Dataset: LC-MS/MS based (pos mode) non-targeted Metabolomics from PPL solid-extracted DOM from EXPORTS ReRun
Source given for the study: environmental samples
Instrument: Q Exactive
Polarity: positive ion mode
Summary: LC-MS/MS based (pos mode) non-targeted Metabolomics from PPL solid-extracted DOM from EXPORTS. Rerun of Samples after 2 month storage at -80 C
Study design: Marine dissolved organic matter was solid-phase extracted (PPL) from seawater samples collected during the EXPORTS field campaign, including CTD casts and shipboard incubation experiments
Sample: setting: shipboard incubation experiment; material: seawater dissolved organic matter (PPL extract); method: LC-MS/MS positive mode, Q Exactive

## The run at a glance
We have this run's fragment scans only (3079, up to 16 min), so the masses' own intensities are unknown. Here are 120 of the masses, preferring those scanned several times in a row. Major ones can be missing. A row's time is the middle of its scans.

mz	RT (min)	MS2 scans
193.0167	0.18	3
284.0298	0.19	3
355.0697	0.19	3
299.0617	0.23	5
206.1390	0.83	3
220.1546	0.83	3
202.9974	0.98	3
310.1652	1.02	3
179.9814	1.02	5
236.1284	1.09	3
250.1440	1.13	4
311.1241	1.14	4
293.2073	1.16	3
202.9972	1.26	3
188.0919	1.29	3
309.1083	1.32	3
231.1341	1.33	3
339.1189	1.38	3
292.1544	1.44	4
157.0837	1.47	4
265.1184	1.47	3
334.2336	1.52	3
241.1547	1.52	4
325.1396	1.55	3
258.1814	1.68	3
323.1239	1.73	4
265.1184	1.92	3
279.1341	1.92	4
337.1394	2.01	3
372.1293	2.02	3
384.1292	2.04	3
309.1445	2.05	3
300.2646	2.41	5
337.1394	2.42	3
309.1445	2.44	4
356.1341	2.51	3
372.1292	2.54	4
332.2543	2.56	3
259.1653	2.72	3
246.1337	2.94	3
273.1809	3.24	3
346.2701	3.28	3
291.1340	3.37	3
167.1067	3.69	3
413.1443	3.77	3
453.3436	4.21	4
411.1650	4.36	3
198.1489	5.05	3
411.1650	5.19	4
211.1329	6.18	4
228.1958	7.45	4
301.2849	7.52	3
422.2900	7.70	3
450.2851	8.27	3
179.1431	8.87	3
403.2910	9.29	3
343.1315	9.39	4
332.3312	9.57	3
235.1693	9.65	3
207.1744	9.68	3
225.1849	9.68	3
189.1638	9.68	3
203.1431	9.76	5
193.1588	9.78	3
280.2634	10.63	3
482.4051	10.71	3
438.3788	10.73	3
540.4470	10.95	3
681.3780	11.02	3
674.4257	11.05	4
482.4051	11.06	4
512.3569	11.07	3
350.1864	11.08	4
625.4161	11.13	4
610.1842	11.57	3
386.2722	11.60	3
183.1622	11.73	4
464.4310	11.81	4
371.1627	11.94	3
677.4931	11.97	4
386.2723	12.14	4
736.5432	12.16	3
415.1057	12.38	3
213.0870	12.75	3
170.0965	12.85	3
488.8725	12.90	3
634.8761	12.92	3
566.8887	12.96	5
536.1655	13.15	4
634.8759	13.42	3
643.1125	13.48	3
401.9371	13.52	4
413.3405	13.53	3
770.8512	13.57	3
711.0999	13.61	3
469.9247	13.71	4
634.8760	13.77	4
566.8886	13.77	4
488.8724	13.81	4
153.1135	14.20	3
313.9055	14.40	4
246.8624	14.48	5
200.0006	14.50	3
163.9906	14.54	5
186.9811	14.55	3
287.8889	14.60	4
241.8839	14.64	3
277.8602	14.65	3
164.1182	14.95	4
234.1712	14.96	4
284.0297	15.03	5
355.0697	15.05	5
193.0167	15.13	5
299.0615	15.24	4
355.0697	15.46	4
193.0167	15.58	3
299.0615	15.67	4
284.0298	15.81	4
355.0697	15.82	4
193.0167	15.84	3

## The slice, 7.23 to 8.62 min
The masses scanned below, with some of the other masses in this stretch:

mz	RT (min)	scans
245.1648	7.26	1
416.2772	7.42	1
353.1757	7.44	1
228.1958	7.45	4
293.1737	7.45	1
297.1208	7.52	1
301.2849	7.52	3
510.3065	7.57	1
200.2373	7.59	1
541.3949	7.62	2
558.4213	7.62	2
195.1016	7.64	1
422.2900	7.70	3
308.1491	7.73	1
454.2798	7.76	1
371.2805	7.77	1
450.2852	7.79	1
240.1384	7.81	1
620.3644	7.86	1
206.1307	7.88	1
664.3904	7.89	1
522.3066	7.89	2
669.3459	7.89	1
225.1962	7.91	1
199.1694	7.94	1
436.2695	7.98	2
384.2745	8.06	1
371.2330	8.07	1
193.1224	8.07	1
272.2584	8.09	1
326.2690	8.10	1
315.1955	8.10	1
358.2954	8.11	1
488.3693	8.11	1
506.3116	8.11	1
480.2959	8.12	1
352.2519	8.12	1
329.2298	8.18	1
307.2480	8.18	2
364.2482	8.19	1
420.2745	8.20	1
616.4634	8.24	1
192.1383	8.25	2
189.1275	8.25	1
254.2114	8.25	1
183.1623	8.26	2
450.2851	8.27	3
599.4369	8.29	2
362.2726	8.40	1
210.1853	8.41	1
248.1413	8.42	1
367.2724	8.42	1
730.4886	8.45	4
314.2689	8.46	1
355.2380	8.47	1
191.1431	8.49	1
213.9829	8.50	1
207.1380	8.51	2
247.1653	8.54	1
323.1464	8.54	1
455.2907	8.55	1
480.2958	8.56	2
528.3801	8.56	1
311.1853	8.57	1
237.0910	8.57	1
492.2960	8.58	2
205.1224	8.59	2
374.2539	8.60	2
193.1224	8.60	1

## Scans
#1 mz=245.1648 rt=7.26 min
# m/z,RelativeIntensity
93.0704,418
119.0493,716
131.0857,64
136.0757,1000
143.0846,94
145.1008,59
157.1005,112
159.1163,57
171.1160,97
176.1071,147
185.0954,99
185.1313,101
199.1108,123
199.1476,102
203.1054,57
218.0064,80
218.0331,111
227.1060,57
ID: Ranked ion formulas (unconfirmed): C15H21N2O+ 0.54. If C15H21N2O+: assigned ions: 176.1071 C11H14NO+, 159.1163 C12H15+, 145.1008 C11H13+, 136.0757 C8H10NO+, 131.0857 C10H11+, 119.0493 C8H7O+, 93.0704 C7H9+.

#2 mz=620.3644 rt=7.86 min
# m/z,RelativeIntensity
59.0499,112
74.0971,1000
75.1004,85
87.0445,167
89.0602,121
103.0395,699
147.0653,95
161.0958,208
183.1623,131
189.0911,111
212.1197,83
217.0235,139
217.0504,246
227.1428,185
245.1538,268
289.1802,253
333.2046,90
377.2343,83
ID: Composition C30H54NO12+; not identified further. Confidence 0.99.
Annotated peaks:
289.1802 C18H25O3+
245.1538 C16H21O2+
227.1428 C16H19O+
217.0504 C12H9O4+
189.0911 C12H13O2+
161.0958 C11H13O+
147.0653 C6H11O4+
103.0395 C4H7O3+
89.0602 C4H9O2+
87.0445 C4H7O2+
59.0499 C3H7O+

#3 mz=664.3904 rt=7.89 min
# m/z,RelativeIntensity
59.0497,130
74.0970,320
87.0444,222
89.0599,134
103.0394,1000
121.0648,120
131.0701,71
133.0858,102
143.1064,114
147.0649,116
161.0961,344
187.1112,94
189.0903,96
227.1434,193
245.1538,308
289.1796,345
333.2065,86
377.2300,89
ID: Composition C32H58NO13+; not identified further. Confidence 0.99.
Annotated peaks:
333.2065 C20H29O4+
289.1796 C18H25O3+
245.1538 C16H21O2+
227.1434 C16H19O+
187.1112 C13H15O+
161.0961 C11H13O+
147.0649 C6H11O4+
143.1064 C8H15O2+
133.0858 C6H13O3+
131.0701 C6H11O3+
121.0648 C8H9O+
103.0394 C4H7O3+
89.0599 C4H9O2+
87.0444 C4H7O2+
59.0497 C3H7O+

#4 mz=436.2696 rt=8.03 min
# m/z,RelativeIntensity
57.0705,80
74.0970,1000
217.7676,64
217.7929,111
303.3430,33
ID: Ion formula probably C24H38NO6+. Another ion of the same compound would help confirm this. Confidence 0.59.
Annotated peaks:
74.0970 C4H12N+
57.0705 C4H9+

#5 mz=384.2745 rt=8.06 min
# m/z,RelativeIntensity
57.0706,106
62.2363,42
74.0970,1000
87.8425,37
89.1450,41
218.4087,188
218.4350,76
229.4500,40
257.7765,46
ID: Composition C21H38NO5+; not identified further. Confidence 0.97.
Annotated peaks:
74.0970 C4H12N+
57.0706 C4H9+

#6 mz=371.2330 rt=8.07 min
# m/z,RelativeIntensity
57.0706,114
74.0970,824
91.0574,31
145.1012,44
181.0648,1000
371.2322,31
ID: Ion formula probably C22H31N2O3+. Confidence 0.76.
Annotated peaks:
371.2322 precursor
181.0648 C13H9O+
145.1012 C11H13+
74.0970 C4H12N+
57.0706 C4H9+

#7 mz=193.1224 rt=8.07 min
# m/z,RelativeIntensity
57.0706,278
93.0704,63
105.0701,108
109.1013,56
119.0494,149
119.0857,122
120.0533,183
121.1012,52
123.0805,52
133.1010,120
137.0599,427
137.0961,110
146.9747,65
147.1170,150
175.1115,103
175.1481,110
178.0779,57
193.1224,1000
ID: Ion C12H17O2+, likely [M+H]+ of C12H16O2; structure open. Confidence 0.74.
Annotated peaks:
193.1224 precursor
175.1115 C12H15O+
147.1170 C11H15+
137.0961 C9H13O+
137.0599 C8H9O2+
133.1010 C10H13+
123.0805 C8H11O+
121.1012 C9H13+
119.0857 C9H11+
119.0494 C8H7O+
109.1013 C8H13+
105.0701 C8H9+
93.0704 C7H9+
57.0706 C4H9+

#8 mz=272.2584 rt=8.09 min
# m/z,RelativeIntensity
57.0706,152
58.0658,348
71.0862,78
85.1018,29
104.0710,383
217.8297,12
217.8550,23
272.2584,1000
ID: [M+H]+ of C16H33NO2; probably 2-(Dodecyldimethylammonio)acetate, CCCCCCCCCCCC[N+](C)(C)CC(=O)[O-] or a near isomer. Confidence 0.82.
Annotated peaks:
272.2584 precursor
104.0710 C4H10NO2+
85.1018 C6H13+
71.0862 C5H11+
58.0658 C3H8N+
57.0706 C4H9+

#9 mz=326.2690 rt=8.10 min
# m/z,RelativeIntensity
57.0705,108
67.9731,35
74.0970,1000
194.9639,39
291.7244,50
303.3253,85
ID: Composition C19H36NO3+; not identified further. Confidence 0.98.
Annotated peaks:
74.0970 C4H12N+
57.0705 C4H9+

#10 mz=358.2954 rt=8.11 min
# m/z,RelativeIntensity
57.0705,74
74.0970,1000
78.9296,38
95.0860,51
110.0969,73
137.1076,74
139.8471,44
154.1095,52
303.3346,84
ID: Ion formula probably C20H40NO4+. Confidence 0.69.
Annotated peaks:
110.0969 C7H12N+
95.0860 C7H11+
74.0970 C4H12N+
57.0705 C4H9+

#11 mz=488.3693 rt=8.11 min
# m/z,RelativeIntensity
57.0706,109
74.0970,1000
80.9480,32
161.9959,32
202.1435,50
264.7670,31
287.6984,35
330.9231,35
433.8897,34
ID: Small ions: 74.0970 C4H12N+. Ranked ion formulas (unconfirmed): C25H50N3O6+ 0.09.

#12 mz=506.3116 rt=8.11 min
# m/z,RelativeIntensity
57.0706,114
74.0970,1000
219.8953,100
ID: Small ions: 74.0970 C4H12N+. Ranked ion formulas (unconfirmed): C28H44NO7+ 0.26.

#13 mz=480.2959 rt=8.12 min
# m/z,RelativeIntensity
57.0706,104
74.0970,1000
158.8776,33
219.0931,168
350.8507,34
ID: Ion formula probably C26H42NO7+. Another ion of the same compound would help confirm this. Confidence 0.69.
Annotated peaks:
74.0970 C4H12N+
57.0706 C4H9+

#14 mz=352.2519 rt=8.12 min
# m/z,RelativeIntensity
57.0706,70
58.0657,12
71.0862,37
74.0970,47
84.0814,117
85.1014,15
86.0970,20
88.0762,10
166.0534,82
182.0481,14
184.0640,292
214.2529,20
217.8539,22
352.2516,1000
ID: Composition C17H38NO4S+; not identified further. Confidence 0.99.
Annotated peaks:
352.2516 precursor
214.2529 C14H32N+
184.0640 C5H14NO4S+
182.0481 C5H12NO4S+
166.0534 C5H12NO3S+
86.0970 C5H12N+
85.1014 C6H13+
84.0814 C5H10N+
74.0970 C4H12N+
71.0862 C5H11+
58.0657 C3H8N+
57.0706 C4H9+

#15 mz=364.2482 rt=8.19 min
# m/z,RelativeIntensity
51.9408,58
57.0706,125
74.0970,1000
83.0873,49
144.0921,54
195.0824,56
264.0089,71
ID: Composition C21H34NO4+; not identified further. Confidence 0.98.
Annotated peaks:
74.0970 C4H12N+
57.0706 C4H9+

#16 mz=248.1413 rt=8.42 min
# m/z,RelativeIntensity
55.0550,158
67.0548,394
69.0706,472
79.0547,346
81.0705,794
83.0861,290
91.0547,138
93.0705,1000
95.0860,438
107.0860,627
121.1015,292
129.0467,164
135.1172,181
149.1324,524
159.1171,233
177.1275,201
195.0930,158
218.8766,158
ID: Composition C13H23KNO+; not identified further. Another ion of the same compound would help confirm this. Confidence 0.96.
Annotated peaks:
177.1275 C12H17O+
159.1171 C12H15+
149.1324 C11H17+
135.1172 C10H15+
121.1015 C9H13+
107.0860 C8H11+
95.0860 C7H11+
93.0705 C7H9+
91.0547 C7H7+
83.0861 C6H11+
81.0705 C6H9+
79.0547 C6H7+
69.0706 C5H9+
67.0548 C5H7+
55.0550 C4H7+

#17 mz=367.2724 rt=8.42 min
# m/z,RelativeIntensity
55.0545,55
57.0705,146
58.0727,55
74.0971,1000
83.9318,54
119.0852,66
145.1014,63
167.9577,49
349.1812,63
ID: Small ions: 145.1014 C11H13+, 74.0971 C4H12N+, 55.0545 C4H7+.

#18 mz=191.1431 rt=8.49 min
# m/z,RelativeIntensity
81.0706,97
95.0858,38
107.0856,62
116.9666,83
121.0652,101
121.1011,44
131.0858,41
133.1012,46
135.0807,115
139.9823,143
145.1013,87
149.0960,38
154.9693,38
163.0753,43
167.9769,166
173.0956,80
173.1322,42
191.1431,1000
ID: Composition C13H19O+; not identified further. Confidence 0.98.
Annotated peaks:
191.1431 precursor
173.1322 C13H17+
149.0960 C10H13O+
145.1013 C11H13+
135.0807 C9H11O+
133.1012 C10H13+
131.0858 C10H11+
121.1011 C9H13+
121.0652 C8H9O+
107.0856 C8H11+
95.0858 C7H11+
81.0706 C6H9+

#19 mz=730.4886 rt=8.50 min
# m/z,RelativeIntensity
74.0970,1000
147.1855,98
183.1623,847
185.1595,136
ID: Small ions: 74.0970 C4H12N+. Ranked ion formulas (unconfirmed): C42H68NO9+ 0.69. If right, neutral C42H67NO9, [M+H]+.

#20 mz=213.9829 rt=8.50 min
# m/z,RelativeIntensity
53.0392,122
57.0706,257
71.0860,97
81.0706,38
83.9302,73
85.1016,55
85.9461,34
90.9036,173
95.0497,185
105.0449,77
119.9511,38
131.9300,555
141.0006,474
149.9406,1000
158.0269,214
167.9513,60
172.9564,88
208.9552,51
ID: Likely inorganic or metal-containing ion. A better scan would help confirm this. Confidence 0.78.

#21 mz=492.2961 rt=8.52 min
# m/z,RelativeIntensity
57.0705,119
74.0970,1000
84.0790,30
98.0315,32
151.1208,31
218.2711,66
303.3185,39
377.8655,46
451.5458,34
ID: Small ions: 74.0970 C4H12N+, 57.0705 C4H9+. Ranked ion formulas (unconfirmed): C27H42NO7+ 0.39.

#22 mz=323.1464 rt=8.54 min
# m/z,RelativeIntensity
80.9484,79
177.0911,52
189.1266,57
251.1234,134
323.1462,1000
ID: Ion formula probably C15H24NaO6+. A better scan would help confirm this.

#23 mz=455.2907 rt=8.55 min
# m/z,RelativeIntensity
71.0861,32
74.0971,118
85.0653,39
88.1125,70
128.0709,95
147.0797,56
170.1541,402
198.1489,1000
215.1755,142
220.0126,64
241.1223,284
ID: Ion formula probably C27H39N2O4+. Confidence 0.85.
Annotated peaks:
241.1223 C16H17O2+
215.1755 C11H23N2O2+
198.1489 C11H20NO2+
170.1541 C10H20NO+
128.0709 C6H10NO2+
88.1125 C5H14N+
74.0971 C4H12N+

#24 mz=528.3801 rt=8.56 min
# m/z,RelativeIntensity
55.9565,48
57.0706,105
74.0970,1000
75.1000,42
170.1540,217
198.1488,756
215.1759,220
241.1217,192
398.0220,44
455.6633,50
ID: Small ions: 170.1540 C10H20NO+, 74.0970 C4H12N+. Ranked ion formulas (unconfirmed): C31H50N3O4+ 0.31.

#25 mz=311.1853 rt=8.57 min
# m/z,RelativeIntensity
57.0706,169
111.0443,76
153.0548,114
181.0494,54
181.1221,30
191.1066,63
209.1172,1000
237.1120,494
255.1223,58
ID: Ion C17H27O5+, likely [M+H]+ of C17H26O5; structure open. Confidence 0.89.
Annotated peaks:
255.1223 C13H19O5+
237.1120 C13H17O4+
209.1172 C12H17O3+
191.1066 C12H15O2+
181.0494 C9H9O4+
153.0548 C8H9O3+
111.0443 C6H7O2+
57.0706 C4H9+

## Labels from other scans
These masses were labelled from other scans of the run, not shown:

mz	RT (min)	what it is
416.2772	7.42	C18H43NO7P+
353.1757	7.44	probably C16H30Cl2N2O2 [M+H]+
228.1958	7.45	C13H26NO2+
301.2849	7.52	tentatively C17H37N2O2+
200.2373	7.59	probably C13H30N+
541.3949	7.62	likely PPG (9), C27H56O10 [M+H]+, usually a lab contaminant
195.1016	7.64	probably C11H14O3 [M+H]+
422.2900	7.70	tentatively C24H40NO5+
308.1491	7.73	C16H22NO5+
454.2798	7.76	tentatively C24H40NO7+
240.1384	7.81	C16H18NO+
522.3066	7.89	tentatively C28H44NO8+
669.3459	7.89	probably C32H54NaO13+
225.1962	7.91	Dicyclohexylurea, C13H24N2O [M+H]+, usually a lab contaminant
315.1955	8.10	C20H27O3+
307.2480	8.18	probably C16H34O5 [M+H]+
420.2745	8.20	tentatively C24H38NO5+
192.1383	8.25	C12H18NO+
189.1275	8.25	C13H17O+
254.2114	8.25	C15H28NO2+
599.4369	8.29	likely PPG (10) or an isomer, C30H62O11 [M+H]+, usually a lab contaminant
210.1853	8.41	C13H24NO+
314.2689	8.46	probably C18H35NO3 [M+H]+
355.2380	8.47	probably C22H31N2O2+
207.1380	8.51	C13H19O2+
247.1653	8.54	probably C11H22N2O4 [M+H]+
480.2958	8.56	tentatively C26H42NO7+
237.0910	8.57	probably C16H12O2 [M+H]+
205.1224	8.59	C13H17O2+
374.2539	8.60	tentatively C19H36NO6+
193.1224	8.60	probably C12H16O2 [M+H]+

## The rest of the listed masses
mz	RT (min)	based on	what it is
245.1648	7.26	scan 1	no label
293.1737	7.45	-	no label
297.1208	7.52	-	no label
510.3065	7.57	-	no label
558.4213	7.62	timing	probably [M+NH4]+ of the molecule that gives 541.3949 (likely PPG (9)), usually a lab contaminant
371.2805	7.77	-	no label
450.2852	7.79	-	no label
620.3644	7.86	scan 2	C30H54NO12+
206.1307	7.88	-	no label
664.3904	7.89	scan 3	C32H58NO13+
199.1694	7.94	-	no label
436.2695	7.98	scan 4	tentatively C24H38NO6+
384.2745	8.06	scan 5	C21H38NO5+
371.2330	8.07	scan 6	tentatively C22H31N2O3+
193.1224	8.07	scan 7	probably C12H16O2 [M+H]+
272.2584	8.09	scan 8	likely 2-(Dodecyldimethylammonio)acetate or an isomer, C16H33NO2 [M+H]+, usually a lab contaminant
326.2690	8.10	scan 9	C19H36NO3+
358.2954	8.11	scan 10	tentatively C20H40NO4+
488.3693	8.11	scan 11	no label
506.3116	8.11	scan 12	no label
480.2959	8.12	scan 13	tentatively C26H42NO7+
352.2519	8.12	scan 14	C17H38NO4S+
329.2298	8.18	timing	probably [M+Na]+ of the molecule that gives 307.2480 (C16H34O5)
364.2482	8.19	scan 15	C21H34NO4+
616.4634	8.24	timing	probably [M+NH4]+ of the molecule that gives 599.4369 (likely PPG (10) or an isomer), usually a lab contaminant
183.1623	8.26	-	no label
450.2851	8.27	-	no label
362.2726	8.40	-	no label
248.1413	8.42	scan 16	probably C13H23KNO+
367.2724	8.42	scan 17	no label
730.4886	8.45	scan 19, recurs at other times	no label (perhaps background, or a peak's tail)
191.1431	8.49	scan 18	C13H19O+
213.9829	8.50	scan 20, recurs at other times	probably an inorganic or metal-containing ion (perhaps background, or a peak's tail)
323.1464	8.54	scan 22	tentatively C15H24NaO6+
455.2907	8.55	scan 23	tentatively C27H39N2O4+
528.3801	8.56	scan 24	no label
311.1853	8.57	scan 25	probably C17H26O5 [M+H]+
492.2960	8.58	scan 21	no label

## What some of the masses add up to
- At 7.62 min, 2 masses probably come from one molecule, likely PPG (9) (C27H56O10), usually a lab contaminant: 541.3949 [M+H]+ and 558.4213 [M+NH4]+.
- At 8.18 min, 2 masses probably come from one molecule, C16H34O5: 307.2480 [M+H]+ and 329.2298 [M+Na]+.
- At 8.29 min, 2 masses probably come from one molecule, likely PPG (10) or an isomer (C30H62O11), usually a lab contaminant: 599.4369 [M+H]+ and 616.4634 [M+NH4]+.